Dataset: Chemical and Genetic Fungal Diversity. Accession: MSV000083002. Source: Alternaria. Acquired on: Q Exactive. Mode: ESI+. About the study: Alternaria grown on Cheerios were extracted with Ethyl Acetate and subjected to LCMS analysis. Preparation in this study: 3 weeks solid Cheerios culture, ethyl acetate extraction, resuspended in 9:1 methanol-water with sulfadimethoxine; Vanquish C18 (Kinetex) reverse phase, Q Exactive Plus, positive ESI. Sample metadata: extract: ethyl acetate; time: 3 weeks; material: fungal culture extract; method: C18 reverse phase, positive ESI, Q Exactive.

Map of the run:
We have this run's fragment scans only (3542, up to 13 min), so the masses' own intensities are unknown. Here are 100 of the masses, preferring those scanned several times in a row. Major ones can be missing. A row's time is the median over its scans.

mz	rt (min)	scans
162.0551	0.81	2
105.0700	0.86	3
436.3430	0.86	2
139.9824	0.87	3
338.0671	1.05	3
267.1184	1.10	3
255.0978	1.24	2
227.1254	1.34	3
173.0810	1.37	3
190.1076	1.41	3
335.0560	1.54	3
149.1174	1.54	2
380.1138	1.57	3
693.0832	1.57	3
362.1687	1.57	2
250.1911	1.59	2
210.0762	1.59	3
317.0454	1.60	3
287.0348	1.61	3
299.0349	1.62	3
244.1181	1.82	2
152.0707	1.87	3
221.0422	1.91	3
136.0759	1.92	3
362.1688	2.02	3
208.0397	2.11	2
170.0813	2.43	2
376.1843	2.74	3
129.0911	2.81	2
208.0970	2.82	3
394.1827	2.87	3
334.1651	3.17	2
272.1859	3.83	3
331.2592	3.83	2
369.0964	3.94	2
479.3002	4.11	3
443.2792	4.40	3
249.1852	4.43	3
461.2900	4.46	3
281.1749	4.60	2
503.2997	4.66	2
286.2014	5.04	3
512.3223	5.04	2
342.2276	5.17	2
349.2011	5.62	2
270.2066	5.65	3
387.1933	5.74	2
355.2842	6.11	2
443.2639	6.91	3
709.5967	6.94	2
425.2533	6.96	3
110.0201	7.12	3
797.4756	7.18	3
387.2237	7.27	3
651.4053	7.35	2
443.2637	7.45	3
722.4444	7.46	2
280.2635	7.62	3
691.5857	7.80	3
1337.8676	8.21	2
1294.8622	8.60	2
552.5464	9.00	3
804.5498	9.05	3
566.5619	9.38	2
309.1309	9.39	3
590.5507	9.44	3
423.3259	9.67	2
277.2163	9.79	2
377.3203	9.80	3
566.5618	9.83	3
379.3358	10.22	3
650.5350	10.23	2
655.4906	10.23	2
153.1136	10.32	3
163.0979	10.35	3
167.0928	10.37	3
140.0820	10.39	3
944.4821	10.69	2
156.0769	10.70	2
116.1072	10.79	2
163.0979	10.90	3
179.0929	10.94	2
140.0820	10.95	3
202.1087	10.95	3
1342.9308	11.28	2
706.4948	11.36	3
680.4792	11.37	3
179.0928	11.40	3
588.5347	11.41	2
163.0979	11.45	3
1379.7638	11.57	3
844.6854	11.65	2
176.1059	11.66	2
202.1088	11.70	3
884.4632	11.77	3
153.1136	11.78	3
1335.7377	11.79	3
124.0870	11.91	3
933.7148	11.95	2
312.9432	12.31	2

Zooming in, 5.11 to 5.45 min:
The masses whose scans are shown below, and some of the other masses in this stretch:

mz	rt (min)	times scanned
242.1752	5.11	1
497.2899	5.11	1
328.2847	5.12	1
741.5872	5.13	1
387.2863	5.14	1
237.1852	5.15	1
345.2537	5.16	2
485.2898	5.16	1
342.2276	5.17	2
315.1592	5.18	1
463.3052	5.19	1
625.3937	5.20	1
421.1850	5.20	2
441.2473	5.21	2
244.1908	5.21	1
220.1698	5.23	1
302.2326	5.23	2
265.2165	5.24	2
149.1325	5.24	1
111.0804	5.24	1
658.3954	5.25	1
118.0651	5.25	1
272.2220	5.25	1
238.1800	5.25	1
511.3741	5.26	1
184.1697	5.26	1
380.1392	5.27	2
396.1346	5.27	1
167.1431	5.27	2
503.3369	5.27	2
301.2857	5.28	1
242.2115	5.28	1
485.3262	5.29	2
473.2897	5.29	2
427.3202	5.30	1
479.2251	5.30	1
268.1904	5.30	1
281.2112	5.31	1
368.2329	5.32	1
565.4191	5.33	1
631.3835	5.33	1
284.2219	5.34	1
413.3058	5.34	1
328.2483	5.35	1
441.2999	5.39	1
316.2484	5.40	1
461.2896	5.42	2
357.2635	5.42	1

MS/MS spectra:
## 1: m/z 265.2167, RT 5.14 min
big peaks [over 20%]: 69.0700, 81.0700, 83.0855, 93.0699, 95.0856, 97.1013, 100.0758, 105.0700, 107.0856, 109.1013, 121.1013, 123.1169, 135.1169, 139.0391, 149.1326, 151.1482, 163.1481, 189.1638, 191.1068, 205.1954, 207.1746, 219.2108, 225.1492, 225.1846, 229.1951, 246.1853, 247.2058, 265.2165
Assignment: Composition C17H29O2+; not identified further. Estimated probability 1.00.
Annotated peaks:
- m/z 265.2165 C17H29O2+ precursor
- m/z 247.2058 C17H27O+ loss of H2O
- m/z 229.1951 C17H25+ loss of 2 H2O
- m/z 225.1846 C14H25O2+ loss of C3H4
- m/z 219.2108 C16H27+ loss of CH2O2
- m/z 207.1746 C14H23O+ loss of C3H6O
- m/z 205.1954 C15H25+ loss of C2H4O2
- m/z 189.1638 C14H21+ loss of C3H8O2
- m/z 163.1481 C12H19+
- m/z 151.1482 C11H19+
- m/z 149.1326 C11H17+
- m/z 135.1169 C10H15+
- m/z 109.1013 C8H13+
- m/z 107.0856 C8H11+
- m/z 105.0700 C8H9+
- m/z 97.1013 C7H13+
- m/z 95.0856 C7H11+
- m/z 93.0699 C7H9+
- m/z 83.0855 C6H11+
- m/z 81.0700 C6H9+
- m/z 69.0700 C5H9+
Candidates for C17H28O2 [M+H]+, with the chance of each:
- 3,7,11-Trimethyl-2,6,10-dodecatrienyl acetate, CC(=O)OCC=C(C)CCC=C(C)CCC=C(C)C 0.16
- 7-ethyl-3,11-dimethyltrideca-2,6,10-trienoic acid, CCC(C)=CCCC(=CCCC(C)=CC(=O)O)CC 0.05
- not listed 0.79

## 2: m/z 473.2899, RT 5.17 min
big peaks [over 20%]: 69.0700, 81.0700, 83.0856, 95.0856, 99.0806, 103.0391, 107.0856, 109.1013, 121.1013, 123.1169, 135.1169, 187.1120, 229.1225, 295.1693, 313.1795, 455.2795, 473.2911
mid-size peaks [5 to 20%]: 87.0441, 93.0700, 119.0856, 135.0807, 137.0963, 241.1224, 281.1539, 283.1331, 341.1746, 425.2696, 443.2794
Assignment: Composition C28H41O6+; not identified further. Estimated probability 0.99.
Annotated peaks:
- m/z 473.2911 C28H41O6+ precursor
- m/z 455.2795 C28H39O5+ loss of H2O
- m/z 443.2794 C27H39O5+ loss of CH2O
- m/z 425.2696 C27H37O4+ loss of CH4O2
- m/z 341.1746 C21H25O4+
- m/z 313.1795 C20H25O3+
- m/z 295.1693 C20H23O2+
- m/z 283.1331 C18H19O3+
- m/z 281.1539 C19H21O2+
- m/z 241.1224 C16H17O2+
- m/z 229.1225 C15H17O2+
- m/z 187.1120 C13H15O+
- m/z 137.0963 C9H13O+
- m/z 135.1169 C10H15+
- m/z 135.0807 C9H11O+
- m/z 119.0856 C9H11+
- m/z 109.1013 C8H13+
- m/z 107.0856 C8H11+
- m/z 103.0391 C4H7O3+
- m/z 99.0806 C6H11O+
- m/z 95.0856 C7H11+
- m/z 93.0700 C7H9+
- m/z 87.0441 C4H7O2+
- m/z 83.0856 C6H11+
- m/z 81.0700 C6H9+
- m/z 69.0700 C5H9+

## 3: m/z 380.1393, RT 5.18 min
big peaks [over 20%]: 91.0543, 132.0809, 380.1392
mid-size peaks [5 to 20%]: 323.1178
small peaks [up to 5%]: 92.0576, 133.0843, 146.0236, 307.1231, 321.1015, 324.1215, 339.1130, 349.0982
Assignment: Composition C24H18N3O2+; not identified further. Estimated probability 0.99. Class: Pyrimidodiazepines.
Annotated peaks:
- m/z 380.1392 C24H18N3O2+ precursor
- m/z 323.1178 C22H15N2O+ loss of C2H3NO
- m/z 132.0809 C9H10N+
- m/z 91.0543 C7H7+

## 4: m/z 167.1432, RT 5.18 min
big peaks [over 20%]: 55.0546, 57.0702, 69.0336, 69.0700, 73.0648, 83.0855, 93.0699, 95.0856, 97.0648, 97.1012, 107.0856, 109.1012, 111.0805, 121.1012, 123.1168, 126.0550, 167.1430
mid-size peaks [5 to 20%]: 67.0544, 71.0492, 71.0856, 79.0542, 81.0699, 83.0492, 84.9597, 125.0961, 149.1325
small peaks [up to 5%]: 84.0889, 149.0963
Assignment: Composition C11H19O+; not identified further. Estimated probability 1.00.
Annotated peaks:
- m/z 167.1430 C11H19O+ precursor
- m/z 149.1325 C11H17+ loss of H2O
- m/z 125.0961 C8H13O+ loss of C3H6
- m/z 111.0805 C7H11O+ loss of C4H8
- m/z 109.1012 C8H13+ loss of C3H6O
- m/z 107.0856 C8H11+ loss of C3H8O
- m/z 97.1012 C7H13+ loss of C4H6O
- m/z 97.0648 C6H9O+ loss of C5H10
- m/z 95.0856 C7H11+ loss of C4H8O
- m/z 93.0699 C7H9+ loss of C4H10O
- m/z 83.0855 C6H11+ loss of C5H8O
- m/z 83.0492 C5H7O+ loss of C6H12
- m/z 81.0699 C6H9+ loss of C5H10O
- m/z 79.0542 C6H7+ loss of C5H12O
- m/z 73.0648 C4H9O+ loss of C7H10
- m/z 71.0856 C5H11+ loss of C6H8O
- m/z 71.0492 C4H7O+ loss of C7H12
- m/z 69.0700 C5H9+ loss of C6H10O
- m/z 69.0336 C4H5O+ loss of C7H14
- m/z 67.0544 C5H7+
- m/z 57.0702 C4H9+
- m/z 55.0546 C4H7+

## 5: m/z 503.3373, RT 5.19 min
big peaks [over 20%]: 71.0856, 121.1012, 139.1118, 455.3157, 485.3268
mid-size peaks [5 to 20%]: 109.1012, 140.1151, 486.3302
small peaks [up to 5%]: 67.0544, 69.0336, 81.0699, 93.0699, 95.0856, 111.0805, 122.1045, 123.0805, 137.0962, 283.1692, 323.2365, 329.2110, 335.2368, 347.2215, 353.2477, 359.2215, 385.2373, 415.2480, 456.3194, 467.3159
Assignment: Composition C30H47O6+; not identified further. Estimated probability 0.99.
Annotated peaks:
- m/z 485.3268 C30H45O5+ loss of H2O
- m/z 467.3159 C30H43O4+ loss of 2 H2O
- m/z 455.3157 C29H43O4+ loss of CH4O2
- m/z 323.2365 C23H31O+
- m/z 139.1118 C9H15O+
- m/z 109.1012 C8H13+
- m/z 71.0856 C5H11+
- m/z 69.0336 C4H5O+

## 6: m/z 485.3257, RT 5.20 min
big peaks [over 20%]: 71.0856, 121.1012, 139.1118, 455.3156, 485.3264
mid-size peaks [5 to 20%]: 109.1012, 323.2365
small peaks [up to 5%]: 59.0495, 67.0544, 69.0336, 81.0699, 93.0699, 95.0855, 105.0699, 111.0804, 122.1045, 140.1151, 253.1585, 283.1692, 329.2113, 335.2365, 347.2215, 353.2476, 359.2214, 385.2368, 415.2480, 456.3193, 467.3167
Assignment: Composition C30H45O5+; not identified further. Estimated probability 0.99.
Annotated peaks:
- m/z 485.3264 C30H45O5+ precursor
- m/z 455.3156 C29H43O4+ loss of CH2O
- m/z 323.2365 C23H31O+
- m/z 139.1118 C9H15O+
- m/z 109.1012 C8H13+
- m/z 71.0856 C5H11+
- m/z 69.0336 C4H5O+

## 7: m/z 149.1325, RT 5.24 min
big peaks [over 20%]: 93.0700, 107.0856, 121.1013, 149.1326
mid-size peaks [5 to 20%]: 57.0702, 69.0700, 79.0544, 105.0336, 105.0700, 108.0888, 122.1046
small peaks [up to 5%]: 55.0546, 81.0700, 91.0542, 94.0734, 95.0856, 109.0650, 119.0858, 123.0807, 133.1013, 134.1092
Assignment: Composition C11H17+; not identified further. Estimated probability 1.00.
Annotated peaks:
- m/z 149.1326 C11H17+ precursor
- m/z 107.0856 C8H11+ loss of C3H6
- m/z 105.0700 C8H9+ loss of C3H8
- m/z 93.0700 C7H9+ loss of C4H8
- m/z 91.0542 C7H7+ loss of C4H10
- m/z 79.0544 C6H7+ loss of C5H10
- m/z 69.0700 C5H9+ loss of C6H8
- m/z 57.0702 C4H9+ loss of C7H8

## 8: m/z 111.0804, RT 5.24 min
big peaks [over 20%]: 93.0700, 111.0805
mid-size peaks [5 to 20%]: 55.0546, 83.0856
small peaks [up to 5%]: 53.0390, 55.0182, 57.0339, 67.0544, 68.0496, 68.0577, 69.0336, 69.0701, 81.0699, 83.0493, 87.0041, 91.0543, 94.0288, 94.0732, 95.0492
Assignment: Composition C7H11O+; not identified further. Estimated probability 1.00.
Annotated peaks:
- m/z 111.0805 C7H11O+ precursor
- m/z 95.0492 C6H7O+ loss of CH4
- m/z 93.0700 C7H9+ loss of H2O
- m/z 83.0856 C6H11+ loss of CO
- m/z 83.0493 C5H7O+ loss of C2H4
- m/z 81.0699 C6H9+ loss of CH2O
- m/z 69.0701 C5H9+ loss of C2H2O
- m/z 69.0336 C4H5O+ loss of C3H6
- m/z 67.0544 C5H7+ loss of C2H4O
- m/z 55.0546 C4H7+ loss of C3H4O
- m/z 55.0182 C3H3O+ loss of C4H8
- m/z 53.0390 C4H5+ loss of C3H6O

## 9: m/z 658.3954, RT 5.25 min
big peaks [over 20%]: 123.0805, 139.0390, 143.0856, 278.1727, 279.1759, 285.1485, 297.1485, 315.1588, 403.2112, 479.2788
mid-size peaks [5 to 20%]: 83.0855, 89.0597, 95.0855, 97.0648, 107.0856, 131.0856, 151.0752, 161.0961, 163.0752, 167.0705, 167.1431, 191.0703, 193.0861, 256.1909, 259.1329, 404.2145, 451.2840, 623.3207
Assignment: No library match. Tentative formulas, best first: C37H56NO9+ 0.69. Assuming C37H56NO9+: fragment formulas: 479.2788 C30H39O5+, 451.2840 C29H39O4+, 403.2112 C23H31O6+, 315.1588 C19H23O4+, 297.1485 C19H21O3+, 285.1485 C18H21O3+, 259.1329 C16H19O3+, 256.1909 C14H26NO3+, 193.0861 C11H13O3+, 191.0703 C11H11O3+, 167.1431 C11H19O+, 167.0705 C9H11O3+, 163.0752 C10H11O2+, 161.0961 C11H13O+, 151.0752 C9H11O2+, 143.0856 C11H11+, 139.0390 C7H7O3+, 131.0856 C10H11+, 123.0805 C8H11O+, 107.0856 C8H11+, 97.0648 C6H9O+, 95.0855 C7H11+, 83.0855 C6H11+.

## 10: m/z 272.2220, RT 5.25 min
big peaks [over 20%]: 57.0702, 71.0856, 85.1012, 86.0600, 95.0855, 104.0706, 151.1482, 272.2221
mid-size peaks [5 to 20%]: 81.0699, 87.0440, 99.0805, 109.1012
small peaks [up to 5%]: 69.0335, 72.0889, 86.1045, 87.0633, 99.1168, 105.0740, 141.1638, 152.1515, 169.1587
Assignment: Composition C15H30NO3+; not identified further. Estimated probability 1.00. Class: Carboxylic acids and derivatives.
Annotated peaks:
- m/z 272.2221 C15H30NO3+ precursor
- m/z 151.1482 C11H19+
- m/z 109.1012 C8H13+
- m/z 104.0706 C4H10NO2+
- m/z 99.0805 C6H11O+
- m/z 95.0855 C7H11+
- m/z 87.0440 C4H7O2+
- m/z 86.0600 C4H8NO+
- m/z 85.1012 C6H13+
- m/z 81.0699 C6H9+
- m/z 71.0856 C5H11+
- m/z 57.0702 C4H9+

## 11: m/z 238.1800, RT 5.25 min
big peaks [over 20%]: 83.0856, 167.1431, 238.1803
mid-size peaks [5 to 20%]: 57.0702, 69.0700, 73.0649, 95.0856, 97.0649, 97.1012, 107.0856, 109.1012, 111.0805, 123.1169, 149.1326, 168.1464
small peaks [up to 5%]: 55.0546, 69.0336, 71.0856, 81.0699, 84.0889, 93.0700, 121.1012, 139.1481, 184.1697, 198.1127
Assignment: Composition C14H24NO2+; not identified further. Estimated probability 0.96.
Annotated peaks:
- m/z 238.1803 C14H24NO2+ precursor
- m/z 167.1431 C11H19O+ loss of C3H5NO
- m/z 149.1326 C11H17+ loss of C3H7NO2
- m/z 111.0805 C7H11O+
- m/z 109.1012 C8H13+
- m/z 107.0856 C8H11+
- m/z 97.1012 C7H13+
- m/z 97.0649 C6H9O+
- m/z 95.0856 C7H11+
- m/z 83.0856 C6H11+
- m/z 73.0649 C4H9O+
- m/z 69.0700 C5H9+
- m/z 57.0702 C4H9+

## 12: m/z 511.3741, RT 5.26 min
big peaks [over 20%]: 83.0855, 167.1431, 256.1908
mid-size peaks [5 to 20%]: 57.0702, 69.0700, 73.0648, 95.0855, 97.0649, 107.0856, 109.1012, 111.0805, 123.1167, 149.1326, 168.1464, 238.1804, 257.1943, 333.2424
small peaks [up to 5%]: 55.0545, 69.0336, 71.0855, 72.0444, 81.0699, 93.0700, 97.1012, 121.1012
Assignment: Composition C28H51N2O6+; not identified further. Estimated probability 0.96.
Annotated peaks:
- m/z 333.2424 C21H33O3+
- m/z 256.1908 C14H26NO3+
- m/z 238.1804 C14H24NO2+
- m/z 167.1431 C11H19O+
- m/z 149.1326 C11H17+
- m/z 111.0805 C7H11O+
- m/z 109.1012 C8H13+
- m/z 107.0856 C8H11+
- m/z 97.1012 C7H13+
- m/z 97.0649 C6H9O+
- m/z 95.0855 C7H11+
- m/z 83.0855 C6H11+
- m/z 73.0648 C4H9O+
- m/z 69.0700 C5H9+
- m/z 57.0702 C4H9+

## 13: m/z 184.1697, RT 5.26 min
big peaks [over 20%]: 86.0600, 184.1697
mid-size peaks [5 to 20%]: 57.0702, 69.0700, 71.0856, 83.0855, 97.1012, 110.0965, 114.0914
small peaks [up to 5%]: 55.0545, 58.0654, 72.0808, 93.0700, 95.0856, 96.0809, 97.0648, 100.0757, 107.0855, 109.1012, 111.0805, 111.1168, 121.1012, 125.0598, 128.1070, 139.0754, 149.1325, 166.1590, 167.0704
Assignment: C11H22NO+; most likely C11H21NO as [M+H]+. No structure assigned. Estimated probability 0.92.
Annotated peaks:
- m/z 184.1697 C11H22NO+ precursor
- m/z 166.1590 C11H20N+ loss of H2O
- m/z 149.1325 C11H17+ loss of H2O + NH3
- m/z 128.1070 C7H14NO+ loss of C4H8
- m/z 114.0914 C6H12NO+ loss of C5H10
- m/z 111.1168 C8H15+ loss of C3H7NO
- m/z 111.0805 C7H11O+ loss of C4H11N
- m/z 110.0965 C7H12N+ loss of C4H10O
- m/z 109.1012 C8H13+ loss of C3H9NO
- m/z 107.0855 C8H11+
- m/z 100.0757 C5H10NO+ loss of C6H12
- m/z 97.1012 C7H13+ loss of C4H9NO
- m/z 97.0648 C6H9O+ loss of C5H13N
- m/z 96.0809 C6H10N+ loss of C5H12O
- m/z 95.0856 C7H11+ loss of C4H11NO
- m/z 93.0700 C7H9+
- m/z 86.0600 C4H8NO+ loss of C7H14
- m/z 83.0855 C6H11+
- m/z 72.0808 C4H10N+
- m/z 71.0856 C5H11+
- m/z 69.0700 C5H9+
- m/z 58.0654 C3H8N+
- m/z 57.0702 C4H9+
- m/z 55.0545 C4H7+

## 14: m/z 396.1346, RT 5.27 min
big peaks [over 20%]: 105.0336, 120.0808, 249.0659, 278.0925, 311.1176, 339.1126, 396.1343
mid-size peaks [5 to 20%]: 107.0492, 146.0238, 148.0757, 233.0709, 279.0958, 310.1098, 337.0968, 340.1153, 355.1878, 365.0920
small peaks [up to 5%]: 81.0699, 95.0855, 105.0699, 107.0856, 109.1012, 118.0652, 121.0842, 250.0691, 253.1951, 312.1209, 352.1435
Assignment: Level 2: 6'-methyl-3-phenylspiro[oxirane-2,7'-quinazolino[3,2-a][1,4]benzodiazepine]-5',13'-dione | C24H17N3O3 | [M+H]+ | c12ccccc1c(=O)n1c(n2)C2(OC2c2ccccc2)N(C)C(=O)c2ccccc2-1.
Annotated peaks:
- m/z 396.1343 C24H18N3O3+ precursor
- m/z 365.0920 C23H13N2O3+ loss of CH5N
- m/z 339.1126 C22H15N2O2+ loss of C2H3NO
- m/z 337.0968 C22H13N2O2+ loss of C2H5NO
- m/z 311.1176 C21H15N2O+ loss of C3H3NO2
- m/z 278.0925 C16H12N3O2+
- m/z 249.0659 C15H9N2O2+
- m/z 233.0709 C15H9N2O+
- m/z 148.0757 C9H10NO+
- m/z 120.0808 C8H10N+
- m/z 118.0652 C8H8N+
- m/z 107.0492 C7H7O+
- m/z 105.0336 C7H5O+ benzoyl

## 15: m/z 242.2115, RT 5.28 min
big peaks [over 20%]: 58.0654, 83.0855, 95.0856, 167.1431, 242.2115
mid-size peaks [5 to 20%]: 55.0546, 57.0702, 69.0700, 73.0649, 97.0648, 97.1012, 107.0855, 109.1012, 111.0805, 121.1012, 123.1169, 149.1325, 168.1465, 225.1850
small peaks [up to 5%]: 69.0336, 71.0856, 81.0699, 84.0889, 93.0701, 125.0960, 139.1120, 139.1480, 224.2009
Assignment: C14H28NO2+; most likely C14H27NO2 as [M+H]+. No structure assigned. Estimated probability 0.85.
Annotated peaks:
- m/z 242.2115 C14H28NO2+ precursor
- m/z 225.1850 C14H25O2+ loss of NH3
- m/z 224.2009 C14H26NO+ loss of H2O
- m/z 167.1431 C11H19O+ loss of C3H9NO
- m/z 149.1325 C11H17+
- m/z 111.0805 C7H11O+
- m/z 109.1012 C8H13+
- m/z 107.0855 C8H11+
- m/z 97.1012 C7H13+
- m/z 97.0648 C6H9O+
- m/z 95.0856 C7H11+
- m/z 83.0855 C6H11+
- m/z 81.0699 C6H9+
- m/z 73.0649 C4H9O+
- m/z 69.0700 C5H9+
- m/z 69.0336 C4H5O+
- m/z 58.0654 C3H8N+
- m/z 57.0702 C4H9+
- m/z 55.0546 C4H7+

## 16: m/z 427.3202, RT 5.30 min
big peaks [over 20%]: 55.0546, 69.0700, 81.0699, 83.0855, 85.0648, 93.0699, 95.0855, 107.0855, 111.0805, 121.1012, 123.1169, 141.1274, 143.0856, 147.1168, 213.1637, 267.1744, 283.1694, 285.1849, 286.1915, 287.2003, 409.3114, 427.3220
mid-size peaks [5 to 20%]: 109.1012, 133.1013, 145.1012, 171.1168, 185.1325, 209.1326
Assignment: Composition C28H43O3+; not identified further. Estimated probability 0.94. Class: Steroids and steroid derivatives.
Annotated peaks:
- m/z 427.3220 C28H43O3+ precursor
- m/z 409.3114 C28H41O2+ loss of H2O
- m/z 287.2003 C19H27O2+
- m/z 285.1849 C19H25O2+
- m/z 283.1694 C19H23O2+
- m/z 267.1744 C19H23O+
- m/z 213.1637 C16H21+
- m/z 209.1326 C16H17+
- m/z 185.1325 C14H17+
- m/z 171.1168 C13H15+
- m/z 147.1168 C11H15+
- m/z 145.1012 C11H13+
- m/z 143.0856 C11H11+
- m/z 141.1274 C9H17O+
- m/z 133.1013 C10H13+
- m/z 111.0805 C7H11O+
- m/z 109.1012 C8H13+
- m/z 107.0855 C8H11+
- m/z 95.0855 C7H11+
- m/z 93.0699 C7H9+
- m/z 85.0648 C5H9O+
- m/z 83.0855 C6H11+
- m/z 81.0699 C6H9+
- m/z 69.0700 C5H9+
- m/z 55.0546 C4H7+

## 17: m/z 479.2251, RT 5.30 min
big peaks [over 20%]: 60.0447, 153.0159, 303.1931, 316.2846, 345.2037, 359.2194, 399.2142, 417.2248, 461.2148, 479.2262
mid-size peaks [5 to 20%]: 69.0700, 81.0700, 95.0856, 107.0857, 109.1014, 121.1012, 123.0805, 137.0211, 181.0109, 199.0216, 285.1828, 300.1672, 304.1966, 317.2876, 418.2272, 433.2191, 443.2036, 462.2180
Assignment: Best ion formula, uncertain: C23H36NaO9+. Estimated probability 0.61.
Annotated peaks:
- m/z 479.2262 C23H36NaO9+ precursor
- m/z 461.2148 C23H34NaO8+ loss of H2O
- m/z 433.2191 C22H34NaO7+ loss of CH2O2
- m/z 417.2248 C22H34NaO6+ loss of CH2O3
- m/z 399.2142 C22H32NaO5+ loss of CH4O4
- m/z 359.2194 C20H32NaO4+
- m/z 345.2037 C19H30NaO4+
- m/z 303.1931 C17H28NaO3+
- m/z 285.1828 C17H26NaO2+
- m/z 199.0216 C6H8NaO6+
- m/z 181.0109 C6H6NaO5+
- m/z 153.0159 C5H6NaO4+
- m/z 137.0211 C5H6NaO3+
- m/z 123.0805 C8H11O+
- m/z 109.1014 C8H13+
- m/z 107.0857 C8H11+
- m/z 95.0856 C7H11+
- m/z 81.0700 C6H9+
- m/z 69.0700 C5H9+

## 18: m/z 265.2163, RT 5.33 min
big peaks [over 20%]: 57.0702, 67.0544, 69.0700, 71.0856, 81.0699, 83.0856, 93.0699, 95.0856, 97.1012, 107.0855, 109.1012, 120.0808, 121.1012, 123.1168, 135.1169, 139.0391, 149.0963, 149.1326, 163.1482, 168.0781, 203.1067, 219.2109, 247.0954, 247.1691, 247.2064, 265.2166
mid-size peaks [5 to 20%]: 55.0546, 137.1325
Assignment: Formula only (level 4): ion C17H29O2+; adduct uncertain.
Annotated peaks:
- m/z 265.2166 C17H29O2+ precursor
- m/z 247.2064 C17H27O+ loss of H2O
- m/z 219.2109 C16H27+ loss of CH2O2
- m/z 163.1482 C12H19+
- m/z 149.1326 C11H17+
- m/z 149.0963 C10H13O+
- m/z 137.1325 C10H17+
- m/z 135.1169 C10H15+
- m/z 109.1012 C8H13+
- m/z 107.0855 C8H11+
- m/z 97.1012 C7H13+
- m/z 95.0856 C7H11+
- m/z 93.0699 C7H9+
- m/z 83.0856 C6H11+
- m/z 81.0699 C6H9+
- m/z 71.0856 C5H11+
- m/z 69.0700 C5H9+
- m/z 67.0544 C5H7+
- m/z 57.0702 C4H9+
- m/z 55.0546 C4H7+

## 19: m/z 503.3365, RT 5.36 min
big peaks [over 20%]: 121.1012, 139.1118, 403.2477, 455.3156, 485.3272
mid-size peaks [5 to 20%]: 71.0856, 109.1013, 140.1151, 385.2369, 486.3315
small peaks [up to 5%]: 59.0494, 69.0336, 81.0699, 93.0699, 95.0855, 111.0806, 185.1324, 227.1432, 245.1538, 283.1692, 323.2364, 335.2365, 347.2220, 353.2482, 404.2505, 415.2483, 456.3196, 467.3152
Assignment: Composition C30H47O6+; not identified further. Estimated probability 0.99.
Annotated peaks:
- m/z 485.3272 C30H45O5+ loss of H2O
- m/z 467.3152 C30H43O4+ loss of 2 H2O
- m/z 455.3156 C29H43O4+ loss of CH4O2
- m/z 415.2483 C25H35O5+ loss of C5H12O
- m/z 403.2477 C24H35O5+
- m/z 385.2369 C24H33O4+
- m/z 323.2364 C23H31O+
- m/z 139.1118 C9H15O+
- m/z 109.1013 C8H13+
- m/z 71.0856 C5H11+
- m/z 69.0336 C4H5O+

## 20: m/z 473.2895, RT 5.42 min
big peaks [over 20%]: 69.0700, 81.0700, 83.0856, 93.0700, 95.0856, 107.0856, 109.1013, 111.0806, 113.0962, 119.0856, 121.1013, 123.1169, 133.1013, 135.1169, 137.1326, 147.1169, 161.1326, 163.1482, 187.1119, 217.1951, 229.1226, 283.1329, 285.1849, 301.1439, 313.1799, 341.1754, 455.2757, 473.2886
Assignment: Composition C28H41O6+; not identified further. Estimated probability 0.92.
Annotated peaks:
- m/z 473.2886 C28H41O6+ precursor
- m/z 341.1754 C21H25O4+
- m/z 313.1799 C20H25O3+
- m/z 301.1439 C18H21O4+
- m/z 285.1849 C19H25O2+
- m/z 283.1329 C18H19O3+
- m/z 229.1226 C15H17O2+
- m/z 217.1951 C16H25+
- m/z 187.1119 C13H15O+
- m/z 163.1482 C12H19+
- m/z 161.1326 C12H17+
- m/z 147.1169 C11H15+
- m/z 137.1326 C10H17+
- m/z 135.1169 C10H15+
- m/z 133.1013 C10H13+
- m/z 119.0856 C9H11+
- m/z 113.0962 C7H13O+
- m/z 111.0806 C7H11O+
- m/z 109.1013 C8H13+
- m/z 107.0856 C8H11+
- m/z 95.0856 C7H11+
- m/z 93.0700 C7H9+
- m/z 83.0856 C6H11+
- m/z 81.0700 C6H9+
- m/z 69.0700 C5H9+

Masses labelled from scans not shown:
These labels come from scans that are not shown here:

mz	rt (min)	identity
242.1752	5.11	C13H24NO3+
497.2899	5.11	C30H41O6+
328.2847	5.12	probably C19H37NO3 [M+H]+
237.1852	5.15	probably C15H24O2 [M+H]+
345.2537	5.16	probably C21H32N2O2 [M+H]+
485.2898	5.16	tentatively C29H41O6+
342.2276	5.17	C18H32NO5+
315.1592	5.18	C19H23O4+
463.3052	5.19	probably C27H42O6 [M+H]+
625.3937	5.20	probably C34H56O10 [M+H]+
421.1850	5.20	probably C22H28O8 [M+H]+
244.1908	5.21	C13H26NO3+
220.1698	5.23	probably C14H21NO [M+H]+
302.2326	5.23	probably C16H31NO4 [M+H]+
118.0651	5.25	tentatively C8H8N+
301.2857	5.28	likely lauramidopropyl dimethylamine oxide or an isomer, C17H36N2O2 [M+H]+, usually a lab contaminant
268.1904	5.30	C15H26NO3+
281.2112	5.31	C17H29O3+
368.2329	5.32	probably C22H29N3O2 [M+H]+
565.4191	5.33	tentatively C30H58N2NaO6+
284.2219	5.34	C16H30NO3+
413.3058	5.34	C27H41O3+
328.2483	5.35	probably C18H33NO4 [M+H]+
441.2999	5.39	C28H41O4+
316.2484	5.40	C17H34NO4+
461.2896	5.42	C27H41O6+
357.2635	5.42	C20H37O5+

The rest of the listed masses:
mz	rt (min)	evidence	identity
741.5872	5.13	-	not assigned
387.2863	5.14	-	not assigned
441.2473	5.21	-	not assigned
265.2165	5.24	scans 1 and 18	C17H29O2+
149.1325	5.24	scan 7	C11H17+
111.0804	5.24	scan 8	C7H11O+
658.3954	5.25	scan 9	not assigned
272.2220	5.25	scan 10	C15H30NO3+
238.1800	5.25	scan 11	C14H24NO2+
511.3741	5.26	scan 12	C28H51N2O6+
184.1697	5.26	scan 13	probably C11H21NO [M+H]+
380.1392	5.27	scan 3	C24H18N3O2+
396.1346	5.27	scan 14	putatively 6'-methyl-3-phenylspiro[oxirane-2,7'-quinazolino[3,2-a][1,4]benzodiazepine]-5',13'-dione, C24H17N3O3 [M+H]+
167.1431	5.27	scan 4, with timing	probably [M+H-NH3]+ of the molecule that gives 184.1697 (C11H21NO)
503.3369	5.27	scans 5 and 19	C30H47O6+
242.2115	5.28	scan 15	probably C14H27NO2 [M+H]+
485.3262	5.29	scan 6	C30H45O5+
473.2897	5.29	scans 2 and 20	C28H41O6+
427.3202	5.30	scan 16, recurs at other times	C28H43O3+ (perhaps background, or a peak's tail)
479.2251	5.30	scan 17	tentatively C23H36NaO9+
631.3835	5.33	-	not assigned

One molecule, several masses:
- At 5.26 min, 2 masses probably come from one molecule, C11H21NO: 184.1697 [M+H]+ and 167.1431 [M+H-NH3]+.